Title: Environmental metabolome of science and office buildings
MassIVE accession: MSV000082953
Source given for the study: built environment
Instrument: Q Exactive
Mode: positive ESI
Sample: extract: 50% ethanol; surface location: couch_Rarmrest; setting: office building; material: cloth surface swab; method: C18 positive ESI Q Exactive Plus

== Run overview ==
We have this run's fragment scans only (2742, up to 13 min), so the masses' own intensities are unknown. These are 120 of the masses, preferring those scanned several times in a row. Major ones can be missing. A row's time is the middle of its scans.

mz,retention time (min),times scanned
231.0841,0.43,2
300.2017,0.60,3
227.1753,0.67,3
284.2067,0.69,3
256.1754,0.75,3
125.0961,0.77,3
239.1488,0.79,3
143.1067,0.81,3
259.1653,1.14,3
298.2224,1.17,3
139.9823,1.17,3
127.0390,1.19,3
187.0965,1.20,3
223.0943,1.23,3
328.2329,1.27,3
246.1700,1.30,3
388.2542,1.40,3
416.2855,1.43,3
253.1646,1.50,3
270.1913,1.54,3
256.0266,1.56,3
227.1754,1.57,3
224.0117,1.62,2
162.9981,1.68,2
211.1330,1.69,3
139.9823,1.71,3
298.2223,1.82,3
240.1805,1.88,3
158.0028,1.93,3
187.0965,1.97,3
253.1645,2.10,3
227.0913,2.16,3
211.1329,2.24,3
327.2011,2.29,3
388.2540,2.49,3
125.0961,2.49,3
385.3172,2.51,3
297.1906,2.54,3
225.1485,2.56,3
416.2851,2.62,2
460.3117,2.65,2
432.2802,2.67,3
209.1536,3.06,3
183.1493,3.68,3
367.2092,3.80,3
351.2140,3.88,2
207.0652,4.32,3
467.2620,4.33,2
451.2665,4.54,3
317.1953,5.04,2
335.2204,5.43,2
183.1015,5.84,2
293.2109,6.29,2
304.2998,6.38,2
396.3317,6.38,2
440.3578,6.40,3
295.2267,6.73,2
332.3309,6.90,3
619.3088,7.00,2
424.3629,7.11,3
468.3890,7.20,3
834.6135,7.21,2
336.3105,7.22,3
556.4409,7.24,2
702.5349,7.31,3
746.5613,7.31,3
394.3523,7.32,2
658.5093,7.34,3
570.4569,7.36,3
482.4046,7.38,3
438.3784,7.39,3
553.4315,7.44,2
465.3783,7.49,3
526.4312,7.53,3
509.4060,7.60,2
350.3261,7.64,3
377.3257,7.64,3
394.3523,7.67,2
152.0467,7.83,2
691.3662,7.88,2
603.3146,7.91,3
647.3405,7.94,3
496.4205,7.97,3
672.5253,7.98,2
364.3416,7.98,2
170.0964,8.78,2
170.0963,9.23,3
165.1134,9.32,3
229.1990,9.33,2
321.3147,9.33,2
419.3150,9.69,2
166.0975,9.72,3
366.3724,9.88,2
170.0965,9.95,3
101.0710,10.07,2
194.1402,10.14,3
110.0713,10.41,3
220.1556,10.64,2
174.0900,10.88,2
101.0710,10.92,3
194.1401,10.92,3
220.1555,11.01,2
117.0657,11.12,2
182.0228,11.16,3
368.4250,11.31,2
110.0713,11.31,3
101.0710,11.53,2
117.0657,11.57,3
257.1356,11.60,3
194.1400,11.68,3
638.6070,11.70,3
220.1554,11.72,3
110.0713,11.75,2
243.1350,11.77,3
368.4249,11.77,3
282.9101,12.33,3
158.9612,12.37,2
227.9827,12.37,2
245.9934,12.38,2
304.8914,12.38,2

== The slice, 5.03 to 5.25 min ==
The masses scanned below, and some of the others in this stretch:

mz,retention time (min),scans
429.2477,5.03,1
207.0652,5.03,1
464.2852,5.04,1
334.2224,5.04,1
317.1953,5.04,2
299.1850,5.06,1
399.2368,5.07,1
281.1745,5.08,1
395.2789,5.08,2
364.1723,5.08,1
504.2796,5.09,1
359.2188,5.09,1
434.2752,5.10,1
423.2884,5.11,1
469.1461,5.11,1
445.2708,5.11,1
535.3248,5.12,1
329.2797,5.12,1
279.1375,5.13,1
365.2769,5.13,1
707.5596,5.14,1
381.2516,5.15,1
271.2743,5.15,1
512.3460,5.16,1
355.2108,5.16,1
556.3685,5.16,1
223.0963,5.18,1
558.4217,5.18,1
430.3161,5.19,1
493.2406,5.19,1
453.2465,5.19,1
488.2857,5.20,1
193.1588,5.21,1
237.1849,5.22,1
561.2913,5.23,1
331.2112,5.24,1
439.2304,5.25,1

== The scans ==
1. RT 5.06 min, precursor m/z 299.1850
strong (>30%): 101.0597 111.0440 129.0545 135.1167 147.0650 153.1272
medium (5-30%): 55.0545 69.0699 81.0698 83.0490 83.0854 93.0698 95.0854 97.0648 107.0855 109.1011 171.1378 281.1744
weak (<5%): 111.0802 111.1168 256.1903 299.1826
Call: Composition C16H27O5+; not identified further.

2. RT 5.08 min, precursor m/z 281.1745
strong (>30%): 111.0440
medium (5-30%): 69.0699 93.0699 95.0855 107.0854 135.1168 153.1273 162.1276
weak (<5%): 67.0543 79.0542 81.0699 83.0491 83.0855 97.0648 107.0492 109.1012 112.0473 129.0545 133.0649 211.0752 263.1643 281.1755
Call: Composition C16H25O4+; not identified further.

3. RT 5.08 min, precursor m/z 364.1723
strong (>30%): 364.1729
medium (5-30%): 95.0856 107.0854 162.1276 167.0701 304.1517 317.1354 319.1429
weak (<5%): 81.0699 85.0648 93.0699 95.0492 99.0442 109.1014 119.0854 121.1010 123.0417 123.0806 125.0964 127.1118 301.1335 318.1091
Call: Neutral losses: C2H4O2 to 304.1517. Low-mass fragments fit 162.1276 C11H16N+, 125.0964 C8H13O+, 107.0854 C8H11+, 95.0856 C7H11+, 93.0699 C7H9+.

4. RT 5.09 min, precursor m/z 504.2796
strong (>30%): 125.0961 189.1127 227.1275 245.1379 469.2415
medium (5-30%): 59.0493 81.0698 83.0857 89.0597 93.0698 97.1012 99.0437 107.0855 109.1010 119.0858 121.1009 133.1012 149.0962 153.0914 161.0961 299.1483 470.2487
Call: Ion formula probably C24H42NO10+.

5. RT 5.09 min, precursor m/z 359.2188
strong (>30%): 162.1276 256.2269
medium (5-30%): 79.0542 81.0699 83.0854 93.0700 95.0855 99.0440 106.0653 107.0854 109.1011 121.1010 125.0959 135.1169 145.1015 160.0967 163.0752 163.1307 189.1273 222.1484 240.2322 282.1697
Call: Low-mass fragments fit 162.1276 C11H16N+, 160.0967 C7H14NO3+, 135.1169 C10H15+, 95.0855 C7H11+, 81.0699 C6H9+.

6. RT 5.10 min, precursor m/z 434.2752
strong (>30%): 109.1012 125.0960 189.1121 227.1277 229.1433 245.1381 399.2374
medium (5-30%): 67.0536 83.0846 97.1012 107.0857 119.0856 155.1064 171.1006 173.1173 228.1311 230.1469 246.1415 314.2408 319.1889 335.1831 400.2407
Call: C21H40NO8+; most likely C21H36O8 as [M+NH4]+. No structure assigned.

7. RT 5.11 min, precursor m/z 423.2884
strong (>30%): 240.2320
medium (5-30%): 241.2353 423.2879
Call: [M+H]+ of C20H42N2O5S; probably CCCCCCCCCCCC(=O)NCCC[N+](C)(C)CC(O)CS(=O)(=O)[O-] or a near isomer. Class: Fatty Acyls.

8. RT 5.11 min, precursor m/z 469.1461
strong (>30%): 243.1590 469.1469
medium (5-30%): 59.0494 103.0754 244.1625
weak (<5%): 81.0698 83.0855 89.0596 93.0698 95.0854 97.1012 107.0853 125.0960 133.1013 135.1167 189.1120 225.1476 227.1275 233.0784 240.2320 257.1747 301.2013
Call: Ion formula probably C23H26NaO9+. This scan alone may not settle the call.

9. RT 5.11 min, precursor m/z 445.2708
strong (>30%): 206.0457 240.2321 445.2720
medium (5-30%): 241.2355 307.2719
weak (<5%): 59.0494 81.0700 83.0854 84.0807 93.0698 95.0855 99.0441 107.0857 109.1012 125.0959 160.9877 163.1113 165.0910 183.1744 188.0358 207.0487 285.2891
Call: Appears at about the same time as scan 7, and the two masses fit one molecule, C20H42N2O5S, as [M+H]+ there and [M+Na]+ here. Tentatively CCCCCCCCCCCC(=O)NCCC[N+](C)(C)CC(O)CS(=O)(=O)[O-] or a related isomer (C20H42N2O5S, [M+Na]+).
Chance of each structure for C20H42N2O5S [M+Na]+: CCCCCCCCCCCC(=O)NCCC[N+](C)(C)CC(O)CS(=O)(=O)[O-] 0.41; something else 0.59

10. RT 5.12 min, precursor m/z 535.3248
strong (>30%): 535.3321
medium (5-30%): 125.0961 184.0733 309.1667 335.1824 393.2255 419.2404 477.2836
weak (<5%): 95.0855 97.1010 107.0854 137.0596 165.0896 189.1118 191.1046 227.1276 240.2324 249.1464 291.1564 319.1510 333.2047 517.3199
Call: Low-mass fragments fit 125.0961 C8H13O+, 107.0854 C8H11+, 97.1010 C7H13+, 95.0855 C7H11+.

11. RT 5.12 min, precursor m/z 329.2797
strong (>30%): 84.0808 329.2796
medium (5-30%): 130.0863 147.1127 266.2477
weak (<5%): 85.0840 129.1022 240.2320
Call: Level 2: Lauroyl Lysine | C18H36N2O3 | [M+H]+ | CCCCCCCCCCCC(=O)NCCCCC(N)C(=O)O Chain, branch and double-bond positions are not determined. Class: Organic acids and derivatives > Carboxylic acids and derivatives.

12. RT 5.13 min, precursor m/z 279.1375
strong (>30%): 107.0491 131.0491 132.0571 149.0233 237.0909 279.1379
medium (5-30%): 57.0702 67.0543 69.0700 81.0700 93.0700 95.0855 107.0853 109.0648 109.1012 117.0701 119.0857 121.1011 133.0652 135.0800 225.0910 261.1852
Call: Ion formula probably C19H19O2+.

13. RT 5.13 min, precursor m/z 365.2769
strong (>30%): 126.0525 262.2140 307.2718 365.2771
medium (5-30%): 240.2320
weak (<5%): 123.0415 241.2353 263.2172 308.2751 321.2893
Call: [M+Na]+ of C19H38N2O3: Lauramidopropyl betaine, CCCCCCCCCCCC(=O)NCCC[N+](C)(C)CC(=O)[O-], or an isomer much like it. Class: Carboxylic acids and derivatives.

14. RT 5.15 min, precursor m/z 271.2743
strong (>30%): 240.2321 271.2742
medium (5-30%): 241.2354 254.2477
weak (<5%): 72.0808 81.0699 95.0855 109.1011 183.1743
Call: Tentatively N-[3-(methylamino)propyl]dodecanamide, CCCCCCCCCCCC(=O)NCCCNC or a related isomer (C16H34N2O, [M+H]+).

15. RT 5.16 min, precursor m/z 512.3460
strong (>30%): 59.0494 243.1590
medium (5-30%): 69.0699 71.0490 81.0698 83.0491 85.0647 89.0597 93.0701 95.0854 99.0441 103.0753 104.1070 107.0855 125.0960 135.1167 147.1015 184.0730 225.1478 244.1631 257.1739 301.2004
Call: Low-mass fragments fit 125.0960 C8H13O+, 107.0855 C8H11+, 104.1070 C5H14NO+, 103.0753 C5H11O2+, 59.0494 C3H7O+.

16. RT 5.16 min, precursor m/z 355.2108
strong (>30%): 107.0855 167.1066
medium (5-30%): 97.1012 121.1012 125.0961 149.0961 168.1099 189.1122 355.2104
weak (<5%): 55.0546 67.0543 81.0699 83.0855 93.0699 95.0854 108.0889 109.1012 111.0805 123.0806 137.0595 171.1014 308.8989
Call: C19H31O6+; most likely C19H30O6 as [M+H]+. No structure assigned.

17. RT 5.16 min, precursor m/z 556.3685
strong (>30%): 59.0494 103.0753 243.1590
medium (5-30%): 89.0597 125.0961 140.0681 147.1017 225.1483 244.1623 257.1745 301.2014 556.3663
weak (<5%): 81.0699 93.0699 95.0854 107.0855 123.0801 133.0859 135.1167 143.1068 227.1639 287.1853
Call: C26H54NO11+; most likely C26H50O11 as [M+NH4]+. No structure assigned. Class: Fatty Acyls.
Chance of each structure for C26H50O11 [M+NH4]+: COCCOCCOCCOC(=O)CCCCCCCCCC(=O)OCCOCCOCCOCCO (in silico) 0.12; something else 0.88

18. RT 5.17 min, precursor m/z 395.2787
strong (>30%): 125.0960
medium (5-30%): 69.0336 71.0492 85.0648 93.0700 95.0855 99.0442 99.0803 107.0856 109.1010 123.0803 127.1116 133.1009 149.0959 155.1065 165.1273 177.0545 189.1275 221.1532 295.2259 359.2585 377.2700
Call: Composition C23H39O5+; not identified further.

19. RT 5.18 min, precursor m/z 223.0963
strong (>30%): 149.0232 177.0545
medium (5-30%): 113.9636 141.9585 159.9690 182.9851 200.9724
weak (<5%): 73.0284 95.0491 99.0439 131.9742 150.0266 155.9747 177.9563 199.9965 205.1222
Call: [M+H]+ of C12H14O4; best candidate, uncertain: Diethyl phthalate, CCOC(=O)c1ccccc1C(=O)OCC.
Chance of each structure for C12H14O4 [M+H]+: Diethyl phthalate, CCOC(=O)c1ccccc1C(=O)OCC 0.53; 3,3-diethoxy-2-benzofuran-1-one, CCOC1(OCC)OC(=O)c2ccccc21 0.04; 2,2-diethoxy-1-benzofuran-3-one, CCOC1(OCC)Oc2ccccc2C1=O 0.03; something else 0.40

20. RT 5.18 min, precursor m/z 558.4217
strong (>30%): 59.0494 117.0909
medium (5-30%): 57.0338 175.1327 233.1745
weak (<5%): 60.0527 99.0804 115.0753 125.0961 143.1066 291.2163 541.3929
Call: Likely PPG (9), CC(O)COC(C)COC(C)COC(C)COC(C)COC(C)COC(C)COC(C)COC(C)CO (C27H56O10, [M+NH4]+). Class: Organooxygen compounds.
Chance of each structure for C27H56O10 [M+NH4]+: PPG (9), CC(O)COC(C)COC(C)COC(C)COC(C)COC(C)COC(C)COC(C)COC(C)CO 0.89; something else 0.11

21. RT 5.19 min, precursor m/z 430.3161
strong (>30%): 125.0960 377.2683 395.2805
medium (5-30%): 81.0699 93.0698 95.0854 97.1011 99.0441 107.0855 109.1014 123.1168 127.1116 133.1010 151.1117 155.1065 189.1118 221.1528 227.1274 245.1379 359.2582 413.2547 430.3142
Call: C23H44NO6+; most likely C23H40O6 as [M+NH4]+. No structure assigned.

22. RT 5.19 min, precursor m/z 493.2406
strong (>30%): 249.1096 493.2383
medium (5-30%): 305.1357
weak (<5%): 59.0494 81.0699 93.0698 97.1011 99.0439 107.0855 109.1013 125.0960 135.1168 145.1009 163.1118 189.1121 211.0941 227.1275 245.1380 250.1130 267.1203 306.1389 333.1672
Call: C24H38NaO9+; most likely C24H38O9 as [M+Na]+. No structure assigned.

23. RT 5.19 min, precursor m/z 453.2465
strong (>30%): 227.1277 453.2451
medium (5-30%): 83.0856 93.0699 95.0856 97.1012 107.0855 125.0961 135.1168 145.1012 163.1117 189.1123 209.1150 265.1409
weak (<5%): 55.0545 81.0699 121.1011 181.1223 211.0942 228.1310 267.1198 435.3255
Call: Comes out with scan 22, and the two masses fit one molecule, C24H38O9, as [M+Na]+ there and [M+H-H2O]+ here. Going by this scan only: Possibly a dimer of the ion at 227.1277. Candidate ion formulas, none certain: C22H38NaO8+ 0.08. Low-mass fragments fit 163.1117 C11H15O+, 135.1168 C10H15+, 125.0961 C8H13O+, 107.0855 C8H11+, 97.1012 C7H13+.

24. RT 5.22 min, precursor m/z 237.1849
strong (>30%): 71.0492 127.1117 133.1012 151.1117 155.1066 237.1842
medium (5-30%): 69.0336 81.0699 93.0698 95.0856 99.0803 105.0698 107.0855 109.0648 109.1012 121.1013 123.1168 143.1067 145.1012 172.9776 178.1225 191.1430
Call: Composition C15H25O2+; not identified further.

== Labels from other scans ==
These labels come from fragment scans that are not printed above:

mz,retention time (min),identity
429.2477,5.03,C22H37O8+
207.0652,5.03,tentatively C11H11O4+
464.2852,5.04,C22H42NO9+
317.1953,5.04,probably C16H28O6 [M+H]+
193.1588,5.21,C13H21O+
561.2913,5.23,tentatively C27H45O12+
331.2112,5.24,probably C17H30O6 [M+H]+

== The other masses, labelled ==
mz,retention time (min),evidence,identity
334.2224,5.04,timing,probably [M+NH4]+ of the molecule that gives 317.1953 (C16H28O6)
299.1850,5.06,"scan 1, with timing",probably [M+H-H2O]+ of the molecule that gives 317.1953 (C16H28O6)
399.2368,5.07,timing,probably [M+H-H2O]+ of the molecule that gives 434.2752 (C21H36O8)
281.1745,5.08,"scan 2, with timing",probably [M+H-2H2O]+ of the molecule that gives 317.1953 (C16H28O6)
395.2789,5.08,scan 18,C23H39O5+
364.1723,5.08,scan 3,unlabelled
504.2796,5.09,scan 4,tentatively C24H42NO10+
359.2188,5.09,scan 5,unlabelled
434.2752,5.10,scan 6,probably C21H36O8 [M+NH4]+
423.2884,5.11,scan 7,"likely CCCCCCCCCCCC(=O)NCCC[N+](C)(C)CC(O)CS(=O)(=O)[O-] or an isomer, C20H42N2O5S [M+H]+, usually a lab contaminant"
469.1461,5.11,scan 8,tentatively C23H26NaO9+
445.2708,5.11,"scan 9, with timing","probably [M+Na]+ of the molecule that gives 423.2884 (C20H42N2O5S), usually a lab contaminant"
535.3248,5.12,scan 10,unlabelled
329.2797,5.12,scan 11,"putatively Lauroyl Lysine or an isomer, C18H36N2O3 [M+H]+"
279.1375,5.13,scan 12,tentatively C19H19O2+
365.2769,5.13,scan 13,"Lauramidopropyl betaine or an isomer, C19H38N2O3 [M+Na]+, usually a lab contaminant"
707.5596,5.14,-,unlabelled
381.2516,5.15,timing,"probably [M+K]+ of the molecule that gives 365.2769 (Lauramidopropyl betaine or an isomer), usually a lab contaminant"
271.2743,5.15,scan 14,"tentatively N-[3-(methylamino)propyl]dodecanamide or an isomer, C16H34N2O [M+H]+, usually a lab contaminant"
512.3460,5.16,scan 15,unlabelled
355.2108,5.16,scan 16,probably C19H30O6 [M+H]+
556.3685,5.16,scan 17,probably C26H50O11 [M+NH4]+
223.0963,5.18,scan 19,"tentatively Diethyl phthalate, C12H14O4 [M+H]+, usually a lab contaminant"
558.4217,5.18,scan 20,"likely PPG (9), C27H56O10 [M+NH4]+, usually a lab contaminant"
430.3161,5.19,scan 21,probably C23H40O6 [M+NH4]+
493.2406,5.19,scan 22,probably C24H38O9 [M+Na]+
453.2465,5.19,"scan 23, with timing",probably [M+H-H2O]+ of the molecule that gives 493.2406 (C24H38O9)
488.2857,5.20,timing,probably [M+NH4]+ of the molecule that gives 493.2406 (C24H38O9)
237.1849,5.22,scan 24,C15H25O2+
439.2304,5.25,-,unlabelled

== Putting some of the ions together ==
- At 5.04 min, 4 masses probably come from one molecule, C16H28O6: 317.1953 [M+H]+, 334.2224 [M+NH4]+, 299.1850 [M+H-H2O]+ and 281.1745 [M+H-2H2O]+.
- At 5.10 min, 2 masses probably come from one molecule, C21H36O8: 434.2752 [M+NH4]+ and 399.2368 [M+H-H2O]+.
- At 5.11 min, 2 masses probably come from one molecule, likely CCCCCCCCCCCC(=O)NCCC[N+](C)(C)CC(O)CS(=O)(=O)[O-] or an isomer (C20H42N2O5S), usually a lab contaminant: 423.2884 [M+H]+ and 445.2708 [M+Na]+.
- At 5.13 min, 2 masses probably come from one molecule, Lauramidopropyl betaine or an isomer (C19H38N2O3), usually a lab contaminant: 365.2769 [M+Na]+ and 381.2516 [M+K]+.
- At 5.19 min, 3 masses probably come from one molecule, C24H38O9: 493.2406 [M+Na]+, 488.2857 [M+NH4]+ and 453.2465 [M+H-H2O]+.